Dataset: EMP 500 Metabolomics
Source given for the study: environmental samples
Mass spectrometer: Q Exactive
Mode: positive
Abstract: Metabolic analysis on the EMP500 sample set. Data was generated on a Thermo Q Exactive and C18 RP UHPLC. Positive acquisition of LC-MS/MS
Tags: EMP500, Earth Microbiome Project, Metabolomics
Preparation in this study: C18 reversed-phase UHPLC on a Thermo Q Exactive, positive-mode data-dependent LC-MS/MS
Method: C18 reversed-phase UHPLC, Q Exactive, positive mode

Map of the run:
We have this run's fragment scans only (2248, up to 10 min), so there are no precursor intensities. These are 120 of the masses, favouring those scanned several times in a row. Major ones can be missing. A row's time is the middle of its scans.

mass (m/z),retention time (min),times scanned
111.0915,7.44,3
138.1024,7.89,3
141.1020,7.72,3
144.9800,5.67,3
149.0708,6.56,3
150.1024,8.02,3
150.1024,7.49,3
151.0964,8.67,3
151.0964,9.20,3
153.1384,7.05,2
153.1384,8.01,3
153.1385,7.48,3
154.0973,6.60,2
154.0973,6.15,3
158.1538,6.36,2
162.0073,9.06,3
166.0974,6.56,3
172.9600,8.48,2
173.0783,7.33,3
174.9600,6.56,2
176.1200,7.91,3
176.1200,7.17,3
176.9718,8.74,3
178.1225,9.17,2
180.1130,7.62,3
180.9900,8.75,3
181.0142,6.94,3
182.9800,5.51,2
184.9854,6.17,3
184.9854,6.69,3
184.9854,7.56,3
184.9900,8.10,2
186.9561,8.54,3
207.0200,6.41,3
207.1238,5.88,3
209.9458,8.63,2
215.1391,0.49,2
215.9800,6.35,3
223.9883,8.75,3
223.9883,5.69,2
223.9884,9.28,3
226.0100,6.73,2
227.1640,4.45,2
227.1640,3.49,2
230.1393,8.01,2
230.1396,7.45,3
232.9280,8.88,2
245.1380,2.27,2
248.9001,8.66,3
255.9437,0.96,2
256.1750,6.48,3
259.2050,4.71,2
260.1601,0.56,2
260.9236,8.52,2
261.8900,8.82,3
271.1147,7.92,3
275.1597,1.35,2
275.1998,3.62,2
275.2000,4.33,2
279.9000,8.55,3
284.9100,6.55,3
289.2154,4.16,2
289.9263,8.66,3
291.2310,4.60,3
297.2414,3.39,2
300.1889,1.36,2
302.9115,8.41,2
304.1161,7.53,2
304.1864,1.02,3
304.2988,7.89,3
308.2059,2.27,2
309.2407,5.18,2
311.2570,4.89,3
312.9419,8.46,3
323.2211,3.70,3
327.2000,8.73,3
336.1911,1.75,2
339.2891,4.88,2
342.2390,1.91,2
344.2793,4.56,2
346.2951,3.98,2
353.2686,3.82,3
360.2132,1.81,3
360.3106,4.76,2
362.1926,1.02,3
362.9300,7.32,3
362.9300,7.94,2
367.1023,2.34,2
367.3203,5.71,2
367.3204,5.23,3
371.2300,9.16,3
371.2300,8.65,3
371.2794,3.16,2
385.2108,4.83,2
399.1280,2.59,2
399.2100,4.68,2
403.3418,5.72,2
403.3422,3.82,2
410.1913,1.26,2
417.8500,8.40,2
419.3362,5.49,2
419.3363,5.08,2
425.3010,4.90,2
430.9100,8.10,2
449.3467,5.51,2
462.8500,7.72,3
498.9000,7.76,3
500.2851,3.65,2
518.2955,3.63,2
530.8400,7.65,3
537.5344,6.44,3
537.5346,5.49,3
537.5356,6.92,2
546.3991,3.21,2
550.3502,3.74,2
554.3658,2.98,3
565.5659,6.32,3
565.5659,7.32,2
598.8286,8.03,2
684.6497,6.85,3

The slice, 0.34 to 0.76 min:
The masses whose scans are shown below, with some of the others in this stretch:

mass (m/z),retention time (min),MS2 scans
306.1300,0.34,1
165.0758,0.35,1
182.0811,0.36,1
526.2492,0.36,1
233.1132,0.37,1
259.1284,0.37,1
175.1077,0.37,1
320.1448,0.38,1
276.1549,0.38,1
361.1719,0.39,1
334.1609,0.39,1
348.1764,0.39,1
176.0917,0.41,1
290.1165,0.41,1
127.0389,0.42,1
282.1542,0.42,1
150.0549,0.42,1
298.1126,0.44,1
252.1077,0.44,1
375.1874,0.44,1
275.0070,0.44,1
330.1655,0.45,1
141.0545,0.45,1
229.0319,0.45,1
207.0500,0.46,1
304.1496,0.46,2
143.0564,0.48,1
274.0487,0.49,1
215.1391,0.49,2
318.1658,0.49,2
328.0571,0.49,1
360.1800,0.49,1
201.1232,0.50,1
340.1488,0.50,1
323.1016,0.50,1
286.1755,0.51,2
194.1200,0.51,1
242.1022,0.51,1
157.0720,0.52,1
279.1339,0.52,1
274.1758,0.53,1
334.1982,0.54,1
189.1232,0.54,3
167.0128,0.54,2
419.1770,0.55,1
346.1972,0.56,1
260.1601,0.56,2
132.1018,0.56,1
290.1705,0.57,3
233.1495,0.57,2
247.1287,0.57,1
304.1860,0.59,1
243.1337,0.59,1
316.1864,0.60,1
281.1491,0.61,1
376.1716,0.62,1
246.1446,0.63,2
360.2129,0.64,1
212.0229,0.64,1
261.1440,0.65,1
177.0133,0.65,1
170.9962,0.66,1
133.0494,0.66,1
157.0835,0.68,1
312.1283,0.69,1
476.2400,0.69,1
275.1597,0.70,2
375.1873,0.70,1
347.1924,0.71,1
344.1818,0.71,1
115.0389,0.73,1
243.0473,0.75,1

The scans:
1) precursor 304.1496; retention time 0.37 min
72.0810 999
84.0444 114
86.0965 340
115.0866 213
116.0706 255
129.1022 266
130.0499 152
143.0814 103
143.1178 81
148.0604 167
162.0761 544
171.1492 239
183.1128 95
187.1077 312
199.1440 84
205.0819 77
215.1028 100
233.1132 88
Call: Ion C12H22N3O6+, likely [M+H]+ of C12H21N3O6; structure open.
Annotated peaks: 72.0810 C4H10N+; 84.0444 C4H6NO+; 86.0965 C5H12N+; 115.0866 C5H11N2O+; 116.0706 C5H10NO2+; 129.1022 C6H13N2O+; 130.0499 C5H8NO3+; 143.0814 C6H11N2O2+; 143.1178 C7H15N2O+; 148.0604 C5H10NO4+; 162.0761 C6H12NO4+; 171.1492 C9H19N2O+; 183.1128 C9H15N2O2+; 187.1077 C8H15N2O3+; 199.1440 C10H19N2O2+; 205.0819 C7H13N2O5+ loss of C5H9NO; 215.1028 C9H15N2O4+ loss of C3H7NO2; 233.1132 C9H17N2O5+ loss of C3H5NO

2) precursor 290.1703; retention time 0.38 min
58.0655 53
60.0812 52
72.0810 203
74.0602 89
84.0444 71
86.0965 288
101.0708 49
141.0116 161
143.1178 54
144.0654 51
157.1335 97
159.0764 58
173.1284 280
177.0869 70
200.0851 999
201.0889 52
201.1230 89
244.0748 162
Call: Ion C12H24N3O5+, likely [M+H]+ of C12H23N3O5; structure open. Much of the strong signal is not assigned to this ion.

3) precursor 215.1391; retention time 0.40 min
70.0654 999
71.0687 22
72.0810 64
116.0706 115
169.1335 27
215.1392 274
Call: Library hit: H-Pro-Val-OH; C10H18N2O3; [M+H]+; CC(C)C(NC(=O)C1CCCN1)C(=O)O. Class: Organic acids and derivatives / Carboxylic acids and derivatives.
Annotated peaks: 70.0654 C4H8N+ pyrrolinium (proline/pyrrolidine immonium); 72.0810 C4H10N+ valine immonium; 116.0706 C5H10NO2+ (piece *NC(C(=O)O)C(C)C); 169.1335 C9H17N2O+ loss of CH2O2; 215.1392 C10H19N2O3+ precursor

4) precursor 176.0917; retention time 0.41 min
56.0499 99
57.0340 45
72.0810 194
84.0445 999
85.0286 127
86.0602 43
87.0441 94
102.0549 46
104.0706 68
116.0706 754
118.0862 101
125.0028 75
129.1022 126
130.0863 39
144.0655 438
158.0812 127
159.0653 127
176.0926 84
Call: Composition C7H14NO4+; not identified further. Likely class: Carboxylic acids and derivatives. Possibly formed in the source.
Annotated peaks: 56.0499 C3H6N+; 57.0340 C3H5O+; 72.0810 C4H10N+; 84.0445 C4H6NO+ loss of C3H8O3; 85.0286 C4H5O2+ loss of C3H9NO2; 86.0602 C4H8NO+ loss of C3H6O3; 87.0441 C4H7O2+ loss of C3H7NO2; 102.0549 C4H8NO2+ loss of C3H6O2; 104.0706 C4H10NO2+ loss of C3H4O2; 116.0706 C5H10NO2+ loss of C2H4O2; 118.0862 C5H12NO2+ loss of C2H2O2; 144.0655 C6H10NO3+ loss of CH4O; 158.0812 C7H12NO3+ loss of H2O; 159.0653 C7H11O4+ loss of NH3; 176.0926 C7H14NO4+ precursor

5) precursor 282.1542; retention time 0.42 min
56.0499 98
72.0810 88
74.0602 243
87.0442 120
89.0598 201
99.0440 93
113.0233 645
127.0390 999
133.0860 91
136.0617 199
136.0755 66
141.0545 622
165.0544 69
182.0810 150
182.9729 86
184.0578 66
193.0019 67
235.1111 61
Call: Composition C11H24NO7+; not identified further.
Annotated peaks: 87.0442 C4H7O2+; 89.0598 C4H9O2+; 99.0440 C5H7O2+; 113.0233 C5H5O3+; 127.0390 C6H7O3+; 133.0860 C6H13O3+; 141.0545 C7H9O3+; 165.0544 C9H9O3+; 182.0810 C9H12NO3+

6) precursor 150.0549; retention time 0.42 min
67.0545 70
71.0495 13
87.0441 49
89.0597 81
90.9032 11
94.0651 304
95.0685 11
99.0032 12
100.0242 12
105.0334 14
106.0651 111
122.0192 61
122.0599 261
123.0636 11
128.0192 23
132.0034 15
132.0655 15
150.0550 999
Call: Composition C8H8NO2+; not identified further.
Annotated peaks: 67.0545 C5H7+ loss of C3HNO2; 94.0651 C6H8N+ loss of C2O2; 105.0334 C7H5O+ loss of CH3NO; 106.0651 C7H8N+ loss of CO2; 122.0599 C7H8NO+ loss of CO; 150.0550 C8H8NO2+ precursor

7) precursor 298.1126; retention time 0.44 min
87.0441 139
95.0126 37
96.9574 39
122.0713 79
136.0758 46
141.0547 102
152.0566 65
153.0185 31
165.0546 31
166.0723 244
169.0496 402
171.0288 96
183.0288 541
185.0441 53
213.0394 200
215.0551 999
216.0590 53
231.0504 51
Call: Best ion formula, uncertain: C11H16N5O5+. A better scan would help confirm this.
Annotated peaks: 87.0441 C4H7O2+; 122.0713 C6H8N3+; 136.0758 C8H10NO+; 141.0547 C7H9O3+; 152.0566 C5H6N5O+; 166.0723 C6H8N5O+; 169.0496 C8H9O4+; 171.0288 C7H7O5+; 183.0288 C8H7O5+; 185.0441 C8H9O5+; 231.0504 C10H7N4O3+

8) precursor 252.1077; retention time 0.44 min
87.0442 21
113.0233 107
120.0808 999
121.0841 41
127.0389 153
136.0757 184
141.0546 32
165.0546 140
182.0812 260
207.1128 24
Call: Tentatively Deoxyadenosine, Nc1ncnc2c1ncn2C1CC(O)C(CO)O1 or a related isomer (C10H13N5O3, [M+H]+). A better scan would help confirm this.
Chance of each structure for C10H13N5O3 [M+H]+: Deoxyadenosine, Nc1ncnc2c1ncn2C1CC(O)C(CO)O1 (0.43); 5'-deoxyadenosine, CC1OC(n2cnc3c(N)ncnc32)C(O)C1O (0.03); cordycepin, Nc1ncnc2c1ncn2C1OC(CO)CC1O (0.03); something else (0.51)
Annotated peaks: 113.0233 C5H5O3+; 120.0808 C8H10N+; 127.0389 C6H7O3+; 136.0757 C8H10NO+

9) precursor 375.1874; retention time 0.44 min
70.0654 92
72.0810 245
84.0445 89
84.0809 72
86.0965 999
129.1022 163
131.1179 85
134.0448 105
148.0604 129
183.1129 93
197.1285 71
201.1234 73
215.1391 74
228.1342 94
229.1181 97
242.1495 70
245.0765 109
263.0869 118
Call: Ion C15H27N4O7+, likely [M+H]+ of C15H26N4O7; structure open.
Annotated peaks: 70.0654 C4H8N+; 72.0810 C4H10N+; 84.0445 C4H6NO+; 84.0809 C5H10N+; 86.0965 C5H12N+; 129.1022 C6H13N2O+; 131.1179 C6H15N2O+; 134.0448 C4H8NO4+; 148.0604 C5H10NO4+; 183.1129 C9H15N2O2+; 197.1285 C10H17N2O2+; 201.1234 C9H17N2O3+; 215.1391 C10H19N2O3+; 228.1342 C10H18N3O3+; 229.1181 C10H17N2O4+; 242.1495 C11H20N3O3+; 245.0765 C9H13N2O6+; 263.0869 C9H15N2O7+

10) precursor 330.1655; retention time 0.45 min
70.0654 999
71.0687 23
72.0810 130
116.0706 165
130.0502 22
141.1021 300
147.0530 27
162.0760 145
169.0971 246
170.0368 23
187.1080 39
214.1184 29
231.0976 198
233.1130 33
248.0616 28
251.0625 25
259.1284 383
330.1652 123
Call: Ion C14H24N3O6+, likely [M+H]+ of C14H23N3O6; structure open.
Annotated peaks: 70.0654 C4H8N+; 72.0810 C4H10N+; 116.0706 C5H10NO2+; 141.1021 C7H13N2O+; 162.0760 C6H12NO4+; 169.0971 C8H13N2O2+; 231.0976 C9H15N2O5+ loss of C5H9NO; 259.1284 C11H19N2O5+ loss of C3H5NO; 330.1652 C14H24N3O6+ precursor

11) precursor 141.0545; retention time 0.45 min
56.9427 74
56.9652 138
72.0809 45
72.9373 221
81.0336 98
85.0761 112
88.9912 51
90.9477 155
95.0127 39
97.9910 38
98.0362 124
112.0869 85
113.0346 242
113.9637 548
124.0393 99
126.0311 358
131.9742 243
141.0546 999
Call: Ion C7H9O3+, likely [M+H]+ of C7H8O3; structure open.

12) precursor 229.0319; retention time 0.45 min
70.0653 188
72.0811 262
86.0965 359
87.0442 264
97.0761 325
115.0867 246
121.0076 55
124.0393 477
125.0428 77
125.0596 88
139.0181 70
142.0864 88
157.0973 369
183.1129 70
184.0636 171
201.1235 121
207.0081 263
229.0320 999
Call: Fragments with one fitting formula: 124.0393 C6H6NO2+, 87.0442 C4H7O2+. No confident formula. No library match.

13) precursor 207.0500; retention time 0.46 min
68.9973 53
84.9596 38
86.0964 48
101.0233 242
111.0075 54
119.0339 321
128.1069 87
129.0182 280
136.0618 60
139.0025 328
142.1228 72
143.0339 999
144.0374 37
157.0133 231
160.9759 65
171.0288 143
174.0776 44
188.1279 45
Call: Ion C7H11O7+, likely [M+H]+ of C7H10O7; structure open. Likely class: Carboxylic acids and derivatives.
Chance of each structure for C7H10O7 [M+H]+: 2-hydroxy-2-(2-methoxy-2-oxoethyl)butanedioic acid, COC(=O)CC(O)(CC(=O)O)C(=O)O (0.33); 3-Hydroxy-3-(methoxycarbonyl)pentanedioic acid, COC(=O)C(O)(CC(=O)O)CC(=O)O (0.07); something else (0.60)
Annotated peaks: 68.9973 C3HO2+; 101.0233 C4H5O3+; 111.0075 C5H3O3+; 119.0339 C4H7O4+ loss of C3H4O3; 129.0182 C5H5O4+ loss of C2H6O3; 143.0339 C6H7O4+ loss of CH2O2 + H2O; 157.0133 C6H5O5+; 171.0288 C7H7O5+ loss of 2 H2O

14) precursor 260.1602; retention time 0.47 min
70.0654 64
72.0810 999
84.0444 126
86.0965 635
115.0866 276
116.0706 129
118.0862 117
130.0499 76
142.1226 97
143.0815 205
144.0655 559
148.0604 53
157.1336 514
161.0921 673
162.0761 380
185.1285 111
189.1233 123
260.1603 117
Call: Ion C11H22N3O4+, likely [M+H]+ of C11H21N3O4; structure open.
Annotated peaks: 70.0654 C4H8N+; 72.0810 C4H10N+; 84.0444 C4H6NO+; 86.0965 C5H12N+; 115.0866 C5H11N2O+; 116.0706 C5H10NO2+; 118.0862 C5H12NO2+; 130.0499 C5H8NO3+; 142.1226 C8H16NO+; 143.0815 C6H11N2O2+; 144.0655 C6H10NO3+; 148.0604 C5H10NO4+; 157.1336 C8H17N2O+; 161.0921 C6H13N2O3+ loss of C5H9NO; 162.0761 C6H12NO4+ loss of C5H10N2; 185.1285 C9H17N2O2+ loss of C2H5NO2; 189.1233 C8H17N2O3+ loss of C3H5NO; 260.1603 C11H22N3O4+ precursor

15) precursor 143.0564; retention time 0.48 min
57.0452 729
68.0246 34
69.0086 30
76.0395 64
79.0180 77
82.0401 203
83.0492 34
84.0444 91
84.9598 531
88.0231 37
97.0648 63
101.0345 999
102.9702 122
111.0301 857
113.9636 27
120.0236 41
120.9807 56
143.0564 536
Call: Losses from the precursor: CH4O to 111.0301. Candidate ion formulas, none certain: C4H7N4O2+, score 0.75. The first would be C4H6N4O2 as [M+H]+. Assuming C4H7N4O2+: assigned product ions: 101.0345 C3H5N2O2+, 82.0401 C3H4N3+, 76.0395 C2H6NO2+, 57.0452 C2H5N2+. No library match.

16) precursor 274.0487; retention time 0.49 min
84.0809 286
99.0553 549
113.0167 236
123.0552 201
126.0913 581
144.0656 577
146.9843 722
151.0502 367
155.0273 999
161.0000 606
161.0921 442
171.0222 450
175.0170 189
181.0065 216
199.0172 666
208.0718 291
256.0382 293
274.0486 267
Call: Best ion formula, uncertain: C9H12N3O5S+.
Annotated peaks: 84.0809 C5H10N+; 99.0553 C4H7N2O+; 113.0167 C4H5N2S+; 123.0552 C6H7N2O+; 126.0913 C7H12NO+; 144.0656 C6H10NO3+; 151.0502 C7H7N2O2+; 155.0273 C6H7N2OS+; 171.0222 C6H7N2O2S+; 175.0170 C5H7N2O3S+ loss of C4H5NO2; 181.0065 C7H5N2O2S+ loss of C2H7NO3; 199.0172 C7H7N2O3S+ loss of C2H5NO2; 208.0718 C9H10N3O3+ loss of H2O2S; 256.0382 C9H10N3O4S+ loss of H2O; 274.0486 C9H12N3O5S+ precursor

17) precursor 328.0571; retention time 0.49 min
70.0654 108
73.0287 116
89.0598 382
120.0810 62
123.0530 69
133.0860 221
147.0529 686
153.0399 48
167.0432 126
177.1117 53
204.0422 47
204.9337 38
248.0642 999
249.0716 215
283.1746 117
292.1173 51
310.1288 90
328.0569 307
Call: Fragments with one fitting formula: 120.0810 C8H10N+, 89.0598 C4H9O2+, 73.0287 C3H5O2+, 70.0654 C4H8N+. No confident formula. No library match.

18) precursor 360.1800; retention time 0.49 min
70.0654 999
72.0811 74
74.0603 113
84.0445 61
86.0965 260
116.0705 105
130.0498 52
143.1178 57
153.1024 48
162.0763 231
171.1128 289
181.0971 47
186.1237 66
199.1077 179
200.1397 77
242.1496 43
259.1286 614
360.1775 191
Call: Best ion formula, uncertain: C20H26NO5+.
Annotated peaks: 70.0654 C4H8N+; 72.0811 C4H10N+; 74.0603 C3H8NO+; 84.0445 C4H6NO+; 86.0965 C5H12N+; 116.0705 C5H10NO2+; 130.0498 C5H8NO3+; 162.0763 C6H12NO4+; 360.1775 C20H26NO5+ precursor

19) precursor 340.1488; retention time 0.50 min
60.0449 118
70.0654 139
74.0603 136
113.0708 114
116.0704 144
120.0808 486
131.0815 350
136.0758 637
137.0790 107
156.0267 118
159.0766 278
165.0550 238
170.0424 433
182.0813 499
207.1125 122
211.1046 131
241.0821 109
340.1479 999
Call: Fragments with one fitting formula: 159.0766 C6H11N2O3+, 136.0758 C8H10NO+, 131.0815 C5H11N2O2+, 120.0808 C8H10N+, 116.0704 C5H10NO2+, 113.0708 C5H9N2O+, 74.0603 C3H8NO+, 70.0654 C4H8N+, 60.0449 C2H6NO+. Candidate ion formulas, none certain: C15H22N3O6+, score 0.24. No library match.

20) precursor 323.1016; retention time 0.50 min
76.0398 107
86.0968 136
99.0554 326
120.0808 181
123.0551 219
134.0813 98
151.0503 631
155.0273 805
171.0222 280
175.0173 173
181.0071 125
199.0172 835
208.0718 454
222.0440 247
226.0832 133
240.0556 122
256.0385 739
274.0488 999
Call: Fragments with one fitting formula: 134.0813 C5H12NO3+, 120.0808 C8H10N+, 99.0554 C4H7N2O+, 86.0968 C5H12N+, 76.0398 C2H6NO2+. Candidate ion formulas, none certain: C10H19N4O6S+, score 0.20. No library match.

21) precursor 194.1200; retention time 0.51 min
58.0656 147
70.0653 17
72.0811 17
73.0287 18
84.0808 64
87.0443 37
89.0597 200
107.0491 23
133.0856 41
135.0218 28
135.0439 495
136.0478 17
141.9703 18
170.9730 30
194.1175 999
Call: Ion C11H16NO2+, likely [M+H]+ of C11H15NO2; structure open.
Chance of each structure for C11H15NO2 [M+H]+: Butyl 4-aminobenzoate, CCCCOC(=O)c1ccc(N)cc1 (0.20); pentyl pyridine-4-carboxylate, CCCCCOC(=O)c1ccncc1 (0.04); something else (0.76)
Annotated peaks: 58.0656 C3H8N+; 84.0808 C5H10N+; 87.0443 C4H7O2+; 107.0491 C7H7O+ loss of C4H9NO; 135.0439 C8H7O2+ loss of C3H9N; 194.1175 C11H16NO2+ precursor

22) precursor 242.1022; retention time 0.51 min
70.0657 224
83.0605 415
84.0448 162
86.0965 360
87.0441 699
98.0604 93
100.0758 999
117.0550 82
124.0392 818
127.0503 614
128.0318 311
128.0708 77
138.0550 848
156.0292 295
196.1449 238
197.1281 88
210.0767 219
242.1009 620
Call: Losses from the precursor: CH4O to 210.0767. Fragments with one fitting formula: 138.0550 C7H8NO2+, 128.0708 C6H10NO2+, 117.0550 C5H9O3+, 100.0758 C5H10NO+, 98.0604 C5H8NO+, 87.0441 C4H7O2+, 86.0965 C5H12N+, 84.0448 C4H6NO+, 83.0605 C4H7N2+, 70.0657 C4H8N+. Candidate ion formulas, none certain: C11H16NO5+, score 0.46. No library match.

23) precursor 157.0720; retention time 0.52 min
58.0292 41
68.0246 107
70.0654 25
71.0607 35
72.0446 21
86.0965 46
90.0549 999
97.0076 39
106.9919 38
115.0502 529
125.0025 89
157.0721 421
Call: Best ion formula, uncertain: C5H9N4O2+.
Annotated peaks: 58.0292 C2H4NO+ loss of C3H5N3O; 90.0549 C3H8NO2+ loss of C2HN3; 115.0502 C4H7N2O2+ loss of CH2N2; 157.0721 C5H9N4O2+ precursor

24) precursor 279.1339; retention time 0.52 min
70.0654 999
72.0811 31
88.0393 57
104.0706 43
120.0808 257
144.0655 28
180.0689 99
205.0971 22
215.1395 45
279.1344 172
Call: Likely prolyltyrosine, O=C(O)C(Cc1ccc(O)cc1)NC(=O)C1CCCN1 or a close isomer (C14H18N2O4, [M+H]+). Likely class: Carboxylic acids and derivatives.
Annotated peaks: 70.0654 C4H8N+; 88.0393 C3H6NO2+; 104.0706 C4H10NO2+; 120.0808 C8H10N+; 279.1344 C14H19N2O4+ precursor

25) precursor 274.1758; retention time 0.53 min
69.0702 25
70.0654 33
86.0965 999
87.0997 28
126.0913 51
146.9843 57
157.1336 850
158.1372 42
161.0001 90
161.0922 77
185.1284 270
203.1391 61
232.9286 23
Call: Ion C12H24N3O4+, likely [M+H]+ of C12H23N3O4; structure open. Likely class: Polypeptides.
Chance of each structure for C12H23N3O4 [M+H]+: Leu-Ala-Ala, CC(C)CC(N)C(=O)NC(C)C(=O)NC(C)C(=O)O (0.27); Ile-Ala-Ala, CCC(C)C(N)C(=O)NC(C)C(=O)NC(C)C(=O)O (0.11); Ala-Ile-Ala, CCC(C)C(NC(=O)C(C)N)C(=O)NC(C)C(=O)O (0.06); Ala-Leu-Ala, CC(C)CC(NC(=O)C(C)N)C(=O)NC(C)C(=O)O (0.04); something else (0.52)
Annotated peaks: 86.0965 C5H12N+; 126.0913 C7H12NO+; 157.1336 C8H17N2O+; 161.0922 C6H13N2O3+; 185.1284 C9H17N2O2+ loss of C3H7NO2; 203.1391 C9H19N2O3+ loss of C3H5NO

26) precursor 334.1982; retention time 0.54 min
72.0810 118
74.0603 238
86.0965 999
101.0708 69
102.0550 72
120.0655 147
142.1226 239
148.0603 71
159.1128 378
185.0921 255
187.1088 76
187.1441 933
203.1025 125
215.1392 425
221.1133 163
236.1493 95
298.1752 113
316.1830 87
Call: Tentatively Thr-Thr-Ile, CCC(C)C(NC(=O)C(NC(=O)C(N)C(C)O)C(C)O)C(=O)O or a related isomer (C14H27N3O6, [M+H]+). Likely class: Polypeptides.
Annotated peaks: 72.0810 C4H10N+; 74.0603 C3H8NO+; 86.0965 C5H12N+; 101.0708 C4H9N2O+; 102.0550 C4H8NO2+; 120.0655 C4H10NO3+; 142.1226 C8H16NO+; 148.0603 C5H10NO4+; 159.1128 C7H15N2O2+; 185.0921 C8H13N2O3+; 187.1441 C9H19N2O2+; 203.1025 C8H15N2O4+; 215.1392 C10H19N2O3+; 221.1133 C8H17N2O5+; 236.1493 C10H22NO5+ loss of C4H6N2O; 298.1752 C14H24N3O4+ loss of 2 H2O

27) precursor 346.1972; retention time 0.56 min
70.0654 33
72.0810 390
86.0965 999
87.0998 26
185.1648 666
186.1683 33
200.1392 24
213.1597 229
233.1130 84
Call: Tentatively Leu-Asp-Val, CC(C)CC(N)C(=O)NC(CC(=O)O)C(=O)NC(C(=O)O)C(C)C or a related isomer (C15H27N3O6, [M+H]+). Likely class: Polypeptides.
Annotated peaks: 72.0810 C4H10N+; 86.0965 C5H12N+; 185.1648 C10H21N2O+; 213.1597 C11H21N2O2+; 233.1130 C9H17N2O5+

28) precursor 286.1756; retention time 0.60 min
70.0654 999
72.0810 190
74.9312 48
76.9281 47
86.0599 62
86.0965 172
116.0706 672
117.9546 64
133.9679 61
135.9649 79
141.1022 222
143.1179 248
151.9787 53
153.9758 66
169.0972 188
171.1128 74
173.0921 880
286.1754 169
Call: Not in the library, but it fragments like H-Gly-Gly-Pro-OH (NCC(=O)NCC(=O)N1CCCC1C(=O)O) offset by +56.0626 = +C4H8. Likely C13H23N3O4, observed as [M+H]+. The scaffold is a hypothesis.
Annotated peaks: 70.0654 C4H8N+; 116.0706 C5H10NO2+; 143.1179 C7H15N2O+; 171.1128 C8H15N2O2+; 173.0921 C7H13N2O3+; 286.1754 C13H24N3O4+ precursor

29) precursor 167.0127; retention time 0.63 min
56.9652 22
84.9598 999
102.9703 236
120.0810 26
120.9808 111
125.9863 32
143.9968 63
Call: Likely inorganic or metal-containing ion.

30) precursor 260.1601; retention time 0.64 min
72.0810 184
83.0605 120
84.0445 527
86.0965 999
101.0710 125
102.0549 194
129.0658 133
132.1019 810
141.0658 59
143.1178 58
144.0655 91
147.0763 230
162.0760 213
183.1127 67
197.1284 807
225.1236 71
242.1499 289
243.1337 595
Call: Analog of gamma-Glutamylleucine (CC(C)CC(NC(=O)CCC(N)C(=O)O)C(=O)O); mass difference -0.9840, +HN -O. Ion C11H22N3O4+, neutral C11H21N3O4. The formula is firmer than the structure.
Annotated peaks: 83.0605 C4H7N2+; 84.0445 C4H6NO+; 86.0965 C5H12N+; 101.0710 C4H9N2O+; 102.0549 C4H8NO2+; 129.0658 C5H9N2O2+; 132.1019 C6H14NO2+; 141.0658 C6H9N2O2+; 197.1284 C10H17N2O2+ loss of CH5NO2; 242.1499 C11H20N3O3+ loss of H2O; 243.1337 C11H19N2O4+ loss of NH3

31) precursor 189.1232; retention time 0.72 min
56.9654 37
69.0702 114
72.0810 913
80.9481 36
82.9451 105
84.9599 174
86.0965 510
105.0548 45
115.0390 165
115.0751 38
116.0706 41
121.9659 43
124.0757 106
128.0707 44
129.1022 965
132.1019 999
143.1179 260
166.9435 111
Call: Composition C8H17N2O3+; not identified further. Likely class: Carboxylic acids and derivatives.
Annotated peaks: 69.0702 C5H9+; 72.0810 C4H10N+; 86.0965 C5H12N+; 105.0548 C4H9O3+ loss of C4H8N2; 115.0390 C5H7O3+ loss of C3H10N2; 116.0706 C5H10NO2+ loss of C3H7NO; 124.0757 C7H10NO+; 128.0707 C6H10NO2+ loss of C2H7NO; 129.1022 C6H13N2O+ loss of C2H4O2; 132.1019 C6H14NO2+ loss of C2H3NO; 143.1179 C7H15N2O+ loss of CH2O2

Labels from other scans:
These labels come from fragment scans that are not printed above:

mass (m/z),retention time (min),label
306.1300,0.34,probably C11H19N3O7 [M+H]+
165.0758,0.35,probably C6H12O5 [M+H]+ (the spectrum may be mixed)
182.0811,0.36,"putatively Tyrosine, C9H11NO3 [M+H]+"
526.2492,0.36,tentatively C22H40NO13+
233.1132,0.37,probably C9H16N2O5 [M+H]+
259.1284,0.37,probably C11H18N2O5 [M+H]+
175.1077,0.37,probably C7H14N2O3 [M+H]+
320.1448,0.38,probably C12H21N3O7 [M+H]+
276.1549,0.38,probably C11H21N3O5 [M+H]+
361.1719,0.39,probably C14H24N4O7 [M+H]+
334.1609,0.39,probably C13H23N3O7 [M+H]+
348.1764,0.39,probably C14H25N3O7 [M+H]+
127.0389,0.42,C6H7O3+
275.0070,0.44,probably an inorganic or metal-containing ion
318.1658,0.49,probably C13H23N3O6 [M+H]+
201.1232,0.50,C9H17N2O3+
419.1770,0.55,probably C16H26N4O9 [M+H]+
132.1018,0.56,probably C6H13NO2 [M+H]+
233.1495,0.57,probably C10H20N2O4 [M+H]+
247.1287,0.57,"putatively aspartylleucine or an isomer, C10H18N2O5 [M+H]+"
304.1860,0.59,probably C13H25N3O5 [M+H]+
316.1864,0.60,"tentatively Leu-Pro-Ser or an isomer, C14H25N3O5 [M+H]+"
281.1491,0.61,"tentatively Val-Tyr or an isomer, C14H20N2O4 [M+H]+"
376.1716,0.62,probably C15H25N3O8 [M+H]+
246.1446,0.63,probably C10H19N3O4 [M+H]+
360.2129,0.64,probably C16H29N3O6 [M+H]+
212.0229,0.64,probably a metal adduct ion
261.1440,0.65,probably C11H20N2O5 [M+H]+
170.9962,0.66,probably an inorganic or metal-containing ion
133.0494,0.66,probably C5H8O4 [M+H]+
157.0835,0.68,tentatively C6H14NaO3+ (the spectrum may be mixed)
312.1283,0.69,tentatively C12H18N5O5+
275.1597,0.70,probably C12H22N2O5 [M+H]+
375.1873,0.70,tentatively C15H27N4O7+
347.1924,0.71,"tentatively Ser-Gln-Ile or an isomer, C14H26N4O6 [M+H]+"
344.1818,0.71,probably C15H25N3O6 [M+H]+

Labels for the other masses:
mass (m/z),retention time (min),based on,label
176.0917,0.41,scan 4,C7H14NO4+
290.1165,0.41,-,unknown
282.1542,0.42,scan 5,C11H24NO7+
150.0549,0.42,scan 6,C8H8NO2+
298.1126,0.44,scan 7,tentatively C11H16N5O5+
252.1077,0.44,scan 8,"tentatively Deoxyadenosine or an isomer, C10H13N5O3 [M+H]+"
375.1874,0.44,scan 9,probably C15H26N4O7 [M+H]+
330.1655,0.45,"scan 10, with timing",probably [M+H-H2O]+ of the molecule that gives 348.1764 (C14H25N3O7)
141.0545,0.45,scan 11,probably C7H8O3 [M+H]+
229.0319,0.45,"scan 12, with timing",probably [M+Na]+ of the molecule that gives 207.0500 (C7H10O7)
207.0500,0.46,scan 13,probably C7H10O7 [M+H]+
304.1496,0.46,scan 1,probably C12H21N3O6 [M+H]+
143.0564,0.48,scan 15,unknown
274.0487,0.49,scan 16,tentatively C9H12N3O5S+
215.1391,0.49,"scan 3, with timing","putatively H-Pro-Val-OH, C10H18N2O3 [M+H]+, though it may just be [M+H-H2O]+ of the molecule that gives 233.1495 (C10H20N2O4)"
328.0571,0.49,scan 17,unknown
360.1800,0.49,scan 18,tentatively C20H26NO5+
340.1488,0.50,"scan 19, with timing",probably [M+Na]+ of the molecule that gives 318.1658 (C13H23N3O6)
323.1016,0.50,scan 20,unknown
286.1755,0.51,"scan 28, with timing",probably [M+H-H2O]+ of the molecule that gives 304.1860 (C13H25N3O5)
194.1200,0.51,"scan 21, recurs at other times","probably C11H15NO2 [M+H]+ (perhaps background, or a peak's tail)"
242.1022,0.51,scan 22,unknown
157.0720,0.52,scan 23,tentatively C5H9N4O2+
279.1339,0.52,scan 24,"likely prolyltyrosine or an isomer, C14H18N2O4 [M+H]+"
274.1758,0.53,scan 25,probably C12H23N3O4 [M+H]+
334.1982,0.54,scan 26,"tentatively Thr-Thr-Ile or an isomer, C14H27N3O6 [M+H]+"
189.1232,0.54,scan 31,C8H17N2O3+
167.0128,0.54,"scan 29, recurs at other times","probably an inorganic or metal-containing ion (perhaps background, or a peak's tail)"
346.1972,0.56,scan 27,"tentatively Leu-Asp-Val or an isomer, C15H27N3O6 [M+H]+"
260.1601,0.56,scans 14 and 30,probably C11H21N3O4 [M+H]+
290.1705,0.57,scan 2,probably C12H23N3O5 [M+H]+ (the spectrum may be mixed)
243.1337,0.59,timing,probably [M+H-NH3]+ of the molecule that gives 260.1601 (C11H21N3O4)
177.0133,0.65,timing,probably [M+2Na-H]+ of the molecule that gives 133.0494 (C5H8O4)
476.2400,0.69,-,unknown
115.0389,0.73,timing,probably [M+H-H2O]+ of the molecule that gives 133.0494 (C5H8O4)
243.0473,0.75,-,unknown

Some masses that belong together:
- At 0.39 min, 2 masses probably come from one molecule, C14H25N3O7: 348.1764 [M+H]+ and 330.1655 [M+H-H2O]+.
- At 0.46 min, 2 masses probably come from one molecule, C7H10O7: 207.0500 [M+H]+ and 229.0319 [M+Na]+.
- At 0.49 min, 2 masses probably come from one molecule, C13H23N3O6: 318.1658 [M+H]+ and 340.1488 [M+Na]+.
- At 0.56 min, 2 masses probably come from one molecule, C11H21N3O4: 260.1601 [M+H]+ and 243.1337 [M+H-NH3]+.
- At 0.59 min, 2 masses probably come from one molecule, C13H25N3O5: 304.1860 [M+H]+ and 286.1755 [M+H-H2O]+.
- At 0.66 min, 3 masses probably come from one molecule, C5H8O4: 133.0494 [M+H]+, 115.0389 [M+H-H2O]+ and 177.0133 [M+2Na-H]+.